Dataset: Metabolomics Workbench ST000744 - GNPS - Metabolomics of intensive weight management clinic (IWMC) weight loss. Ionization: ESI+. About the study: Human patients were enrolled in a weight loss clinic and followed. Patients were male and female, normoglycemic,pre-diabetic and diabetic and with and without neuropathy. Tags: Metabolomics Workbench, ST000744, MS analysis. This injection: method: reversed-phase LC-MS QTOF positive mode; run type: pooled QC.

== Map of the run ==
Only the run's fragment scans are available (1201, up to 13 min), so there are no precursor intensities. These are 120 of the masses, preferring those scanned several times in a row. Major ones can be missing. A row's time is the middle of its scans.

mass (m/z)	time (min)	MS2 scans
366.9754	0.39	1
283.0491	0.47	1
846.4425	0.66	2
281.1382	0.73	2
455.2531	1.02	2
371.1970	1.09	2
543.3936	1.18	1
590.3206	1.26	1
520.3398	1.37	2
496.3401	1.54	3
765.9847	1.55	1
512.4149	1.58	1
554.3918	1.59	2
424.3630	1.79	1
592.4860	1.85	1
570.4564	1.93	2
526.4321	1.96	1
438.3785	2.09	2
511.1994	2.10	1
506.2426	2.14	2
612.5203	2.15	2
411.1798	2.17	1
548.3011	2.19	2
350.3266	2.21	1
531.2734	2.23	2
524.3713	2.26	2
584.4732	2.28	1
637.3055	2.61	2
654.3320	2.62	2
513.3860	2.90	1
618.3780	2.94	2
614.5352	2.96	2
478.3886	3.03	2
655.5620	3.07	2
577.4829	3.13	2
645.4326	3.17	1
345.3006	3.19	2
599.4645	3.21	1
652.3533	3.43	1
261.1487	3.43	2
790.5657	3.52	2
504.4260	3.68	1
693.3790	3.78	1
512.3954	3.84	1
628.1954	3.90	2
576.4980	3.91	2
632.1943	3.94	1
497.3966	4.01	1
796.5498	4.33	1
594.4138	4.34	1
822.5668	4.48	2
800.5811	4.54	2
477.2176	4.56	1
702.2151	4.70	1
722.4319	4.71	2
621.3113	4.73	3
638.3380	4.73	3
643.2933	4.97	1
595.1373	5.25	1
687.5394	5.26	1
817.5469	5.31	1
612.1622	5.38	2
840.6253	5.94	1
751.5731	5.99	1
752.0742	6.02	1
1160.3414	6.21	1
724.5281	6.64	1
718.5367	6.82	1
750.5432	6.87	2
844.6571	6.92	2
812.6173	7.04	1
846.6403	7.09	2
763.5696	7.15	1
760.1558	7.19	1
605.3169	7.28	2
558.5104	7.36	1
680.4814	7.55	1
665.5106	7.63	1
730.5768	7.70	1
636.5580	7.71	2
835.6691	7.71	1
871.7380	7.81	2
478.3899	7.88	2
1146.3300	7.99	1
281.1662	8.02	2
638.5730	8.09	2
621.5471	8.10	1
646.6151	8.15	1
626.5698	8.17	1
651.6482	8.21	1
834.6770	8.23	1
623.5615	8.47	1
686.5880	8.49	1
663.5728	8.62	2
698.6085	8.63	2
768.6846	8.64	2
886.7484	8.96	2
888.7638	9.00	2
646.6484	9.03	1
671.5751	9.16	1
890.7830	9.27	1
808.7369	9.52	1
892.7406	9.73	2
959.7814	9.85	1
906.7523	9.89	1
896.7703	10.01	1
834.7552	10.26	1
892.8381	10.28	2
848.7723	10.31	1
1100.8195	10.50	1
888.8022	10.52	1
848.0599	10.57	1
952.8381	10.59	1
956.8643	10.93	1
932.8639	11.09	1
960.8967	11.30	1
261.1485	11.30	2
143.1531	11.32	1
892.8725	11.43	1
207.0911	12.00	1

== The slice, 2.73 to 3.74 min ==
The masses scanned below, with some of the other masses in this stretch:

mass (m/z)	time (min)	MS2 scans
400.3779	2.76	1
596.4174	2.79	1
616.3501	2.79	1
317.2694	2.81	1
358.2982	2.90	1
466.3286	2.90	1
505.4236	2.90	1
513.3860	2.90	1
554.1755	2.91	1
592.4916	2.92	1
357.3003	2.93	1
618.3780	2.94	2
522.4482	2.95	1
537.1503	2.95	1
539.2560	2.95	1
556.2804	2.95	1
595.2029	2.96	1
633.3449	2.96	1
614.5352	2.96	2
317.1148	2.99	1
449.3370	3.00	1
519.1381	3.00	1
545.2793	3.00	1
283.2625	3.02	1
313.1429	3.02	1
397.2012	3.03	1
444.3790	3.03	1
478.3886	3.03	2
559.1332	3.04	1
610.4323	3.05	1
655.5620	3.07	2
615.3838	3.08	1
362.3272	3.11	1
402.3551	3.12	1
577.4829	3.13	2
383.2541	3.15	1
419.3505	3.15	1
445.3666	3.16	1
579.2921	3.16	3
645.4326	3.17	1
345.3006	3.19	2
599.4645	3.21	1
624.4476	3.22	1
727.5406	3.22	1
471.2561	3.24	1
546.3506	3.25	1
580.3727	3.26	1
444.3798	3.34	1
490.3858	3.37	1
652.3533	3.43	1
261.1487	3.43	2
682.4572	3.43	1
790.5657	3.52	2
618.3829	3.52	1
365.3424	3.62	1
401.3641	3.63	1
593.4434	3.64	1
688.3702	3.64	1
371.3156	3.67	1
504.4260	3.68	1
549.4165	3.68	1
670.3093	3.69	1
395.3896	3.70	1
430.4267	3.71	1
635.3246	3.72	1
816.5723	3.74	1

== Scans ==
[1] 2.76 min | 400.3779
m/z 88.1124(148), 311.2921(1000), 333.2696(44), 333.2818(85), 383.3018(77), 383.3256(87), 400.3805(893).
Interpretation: Formula candidates: C24H50NO3+ 0.61. Top candidate: [M+H]+ of C24H49NO3. Assuming C24H50NO3+: fragment formulas: 311.2921 C20H39O2+, 88.1124 C5H14N+.

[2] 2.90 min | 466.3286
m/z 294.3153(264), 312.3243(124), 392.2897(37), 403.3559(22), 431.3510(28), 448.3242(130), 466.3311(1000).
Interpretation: C23H49NO6P+; most likely C23H48NO6P as [M+H]+. No structure assigned. Estimated probability 0.97.
Peaks: 294.3153 = C20H40N+; 312.3243 = C20H42NO+; 392.2897 = C20H43NO4P+ (C3H6O2 lost); 466.3311 = C23H49NO6P+ (precursor)

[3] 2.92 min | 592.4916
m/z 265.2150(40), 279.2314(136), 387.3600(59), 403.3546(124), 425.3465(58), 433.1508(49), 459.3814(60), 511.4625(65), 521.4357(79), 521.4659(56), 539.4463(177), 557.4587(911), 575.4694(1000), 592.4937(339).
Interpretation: C36H66NO5+; most likely C36H62O5 as [M+NH4]+. No structure assigned. Estimated probability 0.91.
Peaks: 265.2150 = C17H29O2+; 279.2314 = C18H31O2+; 387.3600 = C27H47O+; 403.3546 = C27H47O2+; 459.3814 = C30H51O3+; 521.4357 = C36H57O2+; 539.4463 = C36H59O3+ (2 H2O + NH3 lost); 557.4587 = C36H61O4+ (H2O + NH3 lost); 575.4694 = C36H63O5+ (NH3 lost); 592.4937 = C36H66NO5+ (precursor)

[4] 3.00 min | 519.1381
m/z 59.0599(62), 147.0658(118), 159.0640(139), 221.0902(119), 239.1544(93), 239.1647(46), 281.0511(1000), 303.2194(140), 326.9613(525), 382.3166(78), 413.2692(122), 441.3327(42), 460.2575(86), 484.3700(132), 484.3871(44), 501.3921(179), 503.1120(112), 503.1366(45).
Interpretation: Reads as siloxane background ion. A better scan would help confirm this. Estimated probability 0.93.

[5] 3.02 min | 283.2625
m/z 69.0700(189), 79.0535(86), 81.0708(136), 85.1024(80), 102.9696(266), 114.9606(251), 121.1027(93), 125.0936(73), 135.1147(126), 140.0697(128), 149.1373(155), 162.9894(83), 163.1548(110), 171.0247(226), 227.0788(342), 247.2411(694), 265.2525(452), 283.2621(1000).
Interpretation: Ion formula C18H35O2+; adduct and structure open. May be an in-source fragment.

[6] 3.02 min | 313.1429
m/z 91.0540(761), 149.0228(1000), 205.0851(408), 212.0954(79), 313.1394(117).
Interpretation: [M+H]+ of C19H20O4; probably Benzyl butyl phthalate, CCCCOC(=O)c1ccccc1C(=O)OCc1ccccc1 or a near isomer. Estimated probability 0.81. Likely class: Benzene and substituted derivatives.
Structure candidates for C19H20O4 [M+H]+, most likely first: Benzyl butyl phthalate, CCCCOC(=O)c1ccccc1C(=O)OCc1ccccc1, p=45%; not listed, p=55%
Peaks: 91.0540 = C7H7+; 149.0228 = C8H5O3+; 205.0851 = C12H13O3+; 313.1394 = C19H21O4+ (precursor)

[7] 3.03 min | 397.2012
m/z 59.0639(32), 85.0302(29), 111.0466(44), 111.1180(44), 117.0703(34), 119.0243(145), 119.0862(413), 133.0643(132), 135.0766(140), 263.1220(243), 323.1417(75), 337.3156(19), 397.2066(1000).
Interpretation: Fragments with one fitting formula: 119.0862 C9H11+, 117.0703 C9H9+.

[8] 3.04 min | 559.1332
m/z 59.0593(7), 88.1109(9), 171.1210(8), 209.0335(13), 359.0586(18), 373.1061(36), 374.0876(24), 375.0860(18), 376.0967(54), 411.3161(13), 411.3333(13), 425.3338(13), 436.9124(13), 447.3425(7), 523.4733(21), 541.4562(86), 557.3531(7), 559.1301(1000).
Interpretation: Fragments with one fitting formula: 88.1109 C5H14N+, 59.0593 C2H7N2+.

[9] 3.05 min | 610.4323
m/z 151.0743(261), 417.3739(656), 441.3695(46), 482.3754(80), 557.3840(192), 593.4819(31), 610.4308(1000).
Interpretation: C34H60NO8+; most likely C34H56O8 as [M+NH4]+. No structure assigned. Estimated probability 1.00. Likely class: Prenol lipids.
Structure candidates for C34H56O8 [M+NH4]+, most likely first: Cc1c(OC2OC(C(=O)O)C(O)C(O)C2O)cc2c(c1C)OC(C)(CCCC(C)CCCC(C)CCCC(C)C)CC2 (in silico), p=19%; not listed, p=81%
Peaks: 151.0743 = C9H11O2+; 417.3739 = C28H49O2+; 441.3695 = C30H49O2+; 482.3754 = C32H50O3+•; 557.3840 = C34H53O6+ (2 H2O + NH3 lost); 610.4308 = C34H60NO8+ (precursor)

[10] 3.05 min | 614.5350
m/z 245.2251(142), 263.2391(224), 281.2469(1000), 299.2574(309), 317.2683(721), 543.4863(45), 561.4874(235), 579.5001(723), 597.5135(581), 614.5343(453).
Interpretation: C36H72NO6+; most likely C36H68O6 as [M+NH4]+. No structure assigned. Estimated probability 0.90.
Peaks: 245.2251 = C18H29+; 281.2469 = C18H33O2+; 299.2574 = C18H35O3+; 317.2683 = C18H37O4+; 561.4874 = C36H65O4+ (2 H2O + NH3 lost); 579.5001 = C36H67O5+ (H2O + NH3 lost); 614.5343 = C36H72NO6+ (precursor)

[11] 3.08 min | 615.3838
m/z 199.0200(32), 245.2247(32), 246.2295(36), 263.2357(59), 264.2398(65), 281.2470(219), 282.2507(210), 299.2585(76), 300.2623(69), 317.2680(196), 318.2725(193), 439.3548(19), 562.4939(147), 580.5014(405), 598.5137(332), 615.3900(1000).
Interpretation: Appears at about the same time as scan 9, and together they fit one molecule, C34H56O8, as [M+NH4]+ there and [M+Na]+ here. The ion is then C34H56NaO8+.

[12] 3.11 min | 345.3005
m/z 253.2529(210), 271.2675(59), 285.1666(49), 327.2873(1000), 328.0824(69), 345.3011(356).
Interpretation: Tentatively the lipid MG 17:0 (C20H40O4, [M+H]+). Estimated probability 0.62.
Peaks: 253.2529 = C17H33O+ (C3H8O3 lost); 327.2873 = C20H39O3+ (H2O lost); 345.3011 = C20H41O4+ (precursor)

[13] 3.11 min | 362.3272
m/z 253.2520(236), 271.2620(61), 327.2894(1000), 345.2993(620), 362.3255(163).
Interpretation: Likely the lipid MG 17:0 (C20H40O4, [M+NH4]+). Estimated probability 0.83.
Peaks: 253.2520 = C17H33O+; 271.2620 = C17H35O2+ (C3H9NO2 lost); 327.2894 = C20H39O3+ (H2O + NH3 lost); 345.2993 = C20H41O4+ (NH3 lost); 362.3255 = C20H44NO4+ (precursor)

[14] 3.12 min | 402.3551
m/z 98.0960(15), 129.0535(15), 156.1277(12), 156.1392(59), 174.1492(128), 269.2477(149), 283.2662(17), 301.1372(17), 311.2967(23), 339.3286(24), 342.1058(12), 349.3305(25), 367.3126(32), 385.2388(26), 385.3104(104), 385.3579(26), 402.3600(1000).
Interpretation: Ion formula probably C23H48NO4+. A better scan would help confirm this. Estimated probability 0.64.
Peaks: 98.0960 = C6H12N+; 129.0535 = C6H9O3+; 156.1392 = C9H18NO+; 174.1492 = C9H20NO2+; 269.2477 = C17H33O2+; 402.3600 = C23H48NO4+ (precursor)

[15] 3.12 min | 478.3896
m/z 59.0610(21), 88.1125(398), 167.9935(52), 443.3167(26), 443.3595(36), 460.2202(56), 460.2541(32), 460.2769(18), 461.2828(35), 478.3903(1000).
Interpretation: Ion formula C29H52NO4+; adduct and structure open. A better scan would help confirm this. Estimated probability 0.95.
Peaks: 88.1125 = C5H14N+; 478.3903 = C29H52NO4+ (precursor)

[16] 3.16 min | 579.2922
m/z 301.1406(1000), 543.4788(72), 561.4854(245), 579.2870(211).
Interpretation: Ion formula C32H44NaO8+; adduct and structure open. Estimated probability 0.96.
Peaks: 301.1406 = C16H22NaO4+; 579.2870 = C32H44NaO8+ (precursor)

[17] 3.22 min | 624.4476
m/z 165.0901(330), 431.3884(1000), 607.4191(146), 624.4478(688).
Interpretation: C35H62NO8+; most likely C35H58O8 as [M+NH4]+. No structure assigned. Estimated probability 1.00.
Structure candidates for C35H58O8 [M+NH4]+, most likely first: Cc1c(C)c2c(c(C)c1OC1OC(C(=O)O)C(O)C(O)C1O)CCC(C)(CCCC(C)CCCC(C)CCCC(C)C)O2 (in silico), p=23%; not listed, p=77%
Peaks: 165.0901 = C10H13O2+; 431.3884 = C29H51O2+; 607.4191 = C35H59O8+ (NH3 lost); 624.4478 = C35H62NO8+ (precursor)

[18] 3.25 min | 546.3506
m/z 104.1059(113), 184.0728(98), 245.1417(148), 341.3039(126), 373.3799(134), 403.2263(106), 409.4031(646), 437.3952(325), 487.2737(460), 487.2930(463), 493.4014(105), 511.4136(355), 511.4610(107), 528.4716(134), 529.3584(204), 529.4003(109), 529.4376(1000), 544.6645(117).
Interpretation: Losses from the precursor: C3H9N to 487.2737. Fragments with one fitting formula: 104.1059 C5H14NO+.

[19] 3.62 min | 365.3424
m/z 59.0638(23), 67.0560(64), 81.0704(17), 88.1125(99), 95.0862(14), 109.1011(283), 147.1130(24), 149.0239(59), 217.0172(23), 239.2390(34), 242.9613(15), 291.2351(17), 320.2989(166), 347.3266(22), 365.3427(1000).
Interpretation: Ion formula probably C24H45O2+. This ion alone may not settle the call.

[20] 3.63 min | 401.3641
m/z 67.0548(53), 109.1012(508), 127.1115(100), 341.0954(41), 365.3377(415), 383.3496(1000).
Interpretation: Fragments with one fitting formula: 109.1012 C8H13+, 67.0548 C5H7+.

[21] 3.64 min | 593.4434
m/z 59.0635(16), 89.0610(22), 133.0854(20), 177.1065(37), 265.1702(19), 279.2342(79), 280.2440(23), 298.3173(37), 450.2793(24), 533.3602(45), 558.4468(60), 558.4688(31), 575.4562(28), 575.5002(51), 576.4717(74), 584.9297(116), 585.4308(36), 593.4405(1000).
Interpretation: No confident match or formula.

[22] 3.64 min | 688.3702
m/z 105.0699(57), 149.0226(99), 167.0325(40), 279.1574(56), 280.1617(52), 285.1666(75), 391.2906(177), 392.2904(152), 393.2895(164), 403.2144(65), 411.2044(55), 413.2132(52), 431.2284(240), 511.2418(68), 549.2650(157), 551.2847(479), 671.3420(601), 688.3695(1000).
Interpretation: Losses from the precursor: NH3 to 671.3420. Fragments with one fitting formula: 105.0699 C8H9+.

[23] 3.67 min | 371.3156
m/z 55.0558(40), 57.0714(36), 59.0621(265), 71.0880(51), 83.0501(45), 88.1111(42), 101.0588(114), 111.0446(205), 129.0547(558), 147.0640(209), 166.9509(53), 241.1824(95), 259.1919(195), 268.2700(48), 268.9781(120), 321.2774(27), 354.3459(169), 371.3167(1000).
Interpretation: C22H43O4+; most likely C22H42O4 as [M+H]+. No structure assigned. Estimated probability 0.76. Likely class: Fatty Acyls. A better scan would help confirm this.
Peaks: 83.0501 = C5H7O+; 101.0588 = C5H9O2+; 111.0446 = C6H7O2+; 129.0547 = C6H9O3+; 147.0640 = C6H11O4+; 259.1919 = C14H27O4+; 321.2774 = C21H37O2+; 371.3167 = C22H43O4+ (precursor)

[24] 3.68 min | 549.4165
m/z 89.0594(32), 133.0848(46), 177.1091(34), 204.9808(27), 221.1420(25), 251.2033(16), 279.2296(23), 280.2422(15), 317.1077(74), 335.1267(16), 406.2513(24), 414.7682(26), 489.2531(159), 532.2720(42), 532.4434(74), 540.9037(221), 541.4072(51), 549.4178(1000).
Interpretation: Fragments with one fitting formula: 89.0594 C4H9O2+.

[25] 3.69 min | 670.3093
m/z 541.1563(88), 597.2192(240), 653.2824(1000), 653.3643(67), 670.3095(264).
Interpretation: Losses from the precursor: NH3 to 653.2824. Formula candidates: C32H48NO14+ 0.46.

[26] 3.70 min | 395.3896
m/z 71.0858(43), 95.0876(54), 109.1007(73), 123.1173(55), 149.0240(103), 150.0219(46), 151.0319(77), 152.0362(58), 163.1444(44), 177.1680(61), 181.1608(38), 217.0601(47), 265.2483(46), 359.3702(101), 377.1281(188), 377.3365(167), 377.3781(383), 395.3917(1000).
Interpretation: Losses from the precursor: H2O to 377.3781. Fragments with one fitting formula: 123.1173 C9H15+, 109.1007 C8H13+, 71.0858 C5H11+.

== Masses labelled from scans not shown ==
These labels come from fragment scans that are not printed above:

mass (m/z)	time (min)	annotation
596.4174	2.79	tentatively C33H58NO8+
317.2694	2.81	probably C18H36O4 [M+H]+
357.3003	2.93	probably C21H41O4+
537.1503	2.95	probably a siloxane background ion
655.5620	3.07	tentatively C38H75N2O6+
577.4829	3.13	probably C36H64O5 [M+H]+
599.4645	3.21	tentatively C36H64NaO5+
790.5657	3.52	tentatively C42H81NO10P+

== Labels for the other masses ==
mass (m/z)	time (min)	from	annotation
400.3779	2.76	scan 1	not assigned
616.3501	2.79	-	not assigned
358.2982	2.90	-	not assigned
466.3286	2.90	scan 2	probably C23H48NO6P [M+H]+
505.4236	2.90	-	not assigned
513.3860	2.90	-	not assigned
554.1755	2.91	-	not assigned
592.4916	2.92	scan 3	probably C36H62O5 [M+NH4]+
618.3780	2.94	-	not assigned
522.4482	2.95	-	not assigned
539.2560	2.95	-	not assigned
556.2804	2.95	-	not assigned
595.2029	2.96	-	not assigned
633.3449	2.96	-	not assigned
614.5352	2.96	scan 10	probably C36H68O6 [M+NH4]+
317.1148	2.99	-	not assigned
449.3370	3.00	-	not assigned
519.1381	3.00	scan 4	probably a siloxane background ion
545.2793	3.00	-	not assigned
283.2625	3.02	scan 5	probably C18H35O2+
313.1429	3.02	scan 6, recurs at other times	likely Benzyl butyl phthalate or an isomer, C19H20O4 [M+H]+, usually a lab contaminant (perhaps background, or a peak's tail)
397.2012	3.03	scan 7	not assigned
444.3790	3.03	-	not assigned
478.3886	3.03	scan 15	probably C29H52NO4+
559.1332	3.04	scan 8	not assigned
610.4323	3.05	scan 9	probably C34H56O8 [M+NH4]+
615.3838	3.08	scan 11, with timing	probably [M+Na]+ of the molecule that gives 610.4323 (C34H56O8)
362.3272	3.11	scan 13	likely MG 17:0, C20H40O4 [M+NH4]+
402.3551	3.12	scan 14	tentatively C23H48NO4+
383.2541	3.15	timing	probably [M+K]+ of the molecule that gives 362.3272 (likely MG 17:0)
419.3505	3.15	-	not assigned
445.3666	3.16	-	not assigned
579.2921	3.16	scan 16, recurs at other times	C32H44NaO8+ (perhaps background, or a peak's tail)
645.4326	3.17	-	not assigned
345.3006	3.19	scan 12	tentatively MG 17:0, C20H40O4 [M+H]+
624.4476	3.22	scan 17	probably C35H58O8 [M+NH4]+
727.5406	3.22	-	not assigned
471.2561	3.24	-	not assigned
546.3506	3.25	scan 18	not assigned
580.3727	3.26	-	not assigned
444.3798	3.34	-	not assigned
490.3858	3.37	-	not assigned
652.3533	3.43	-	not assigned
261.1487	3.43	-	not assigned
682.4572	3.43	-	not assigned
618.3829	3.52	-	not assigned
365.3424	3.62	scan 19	tentatively C24H45O2+
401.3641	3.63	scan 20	not assigned
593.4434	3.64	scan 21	not assigned
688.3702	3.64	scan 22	not assigned
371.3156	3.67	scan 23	probably C22H42O4 [M+H]+
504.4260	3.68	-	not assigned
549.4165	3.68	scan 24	not assigned
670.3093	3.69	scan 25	not assigned
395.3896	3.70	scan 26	not assigned
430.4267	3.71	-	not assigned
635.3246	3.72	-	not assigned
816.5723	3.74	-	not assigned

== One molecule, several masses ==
- At 3.05 min, 2 masses probably come from one molecule, C34H56O8: 610.4323 [M+NH4]+ and 615.3838 [M+Na]+.
- At 3.11 min, 2 masses probably come from one molecule, likely MG 17:0 (C20H40O4): 362.3272 [M+NH4]+ and 383.2541 [M+K]+.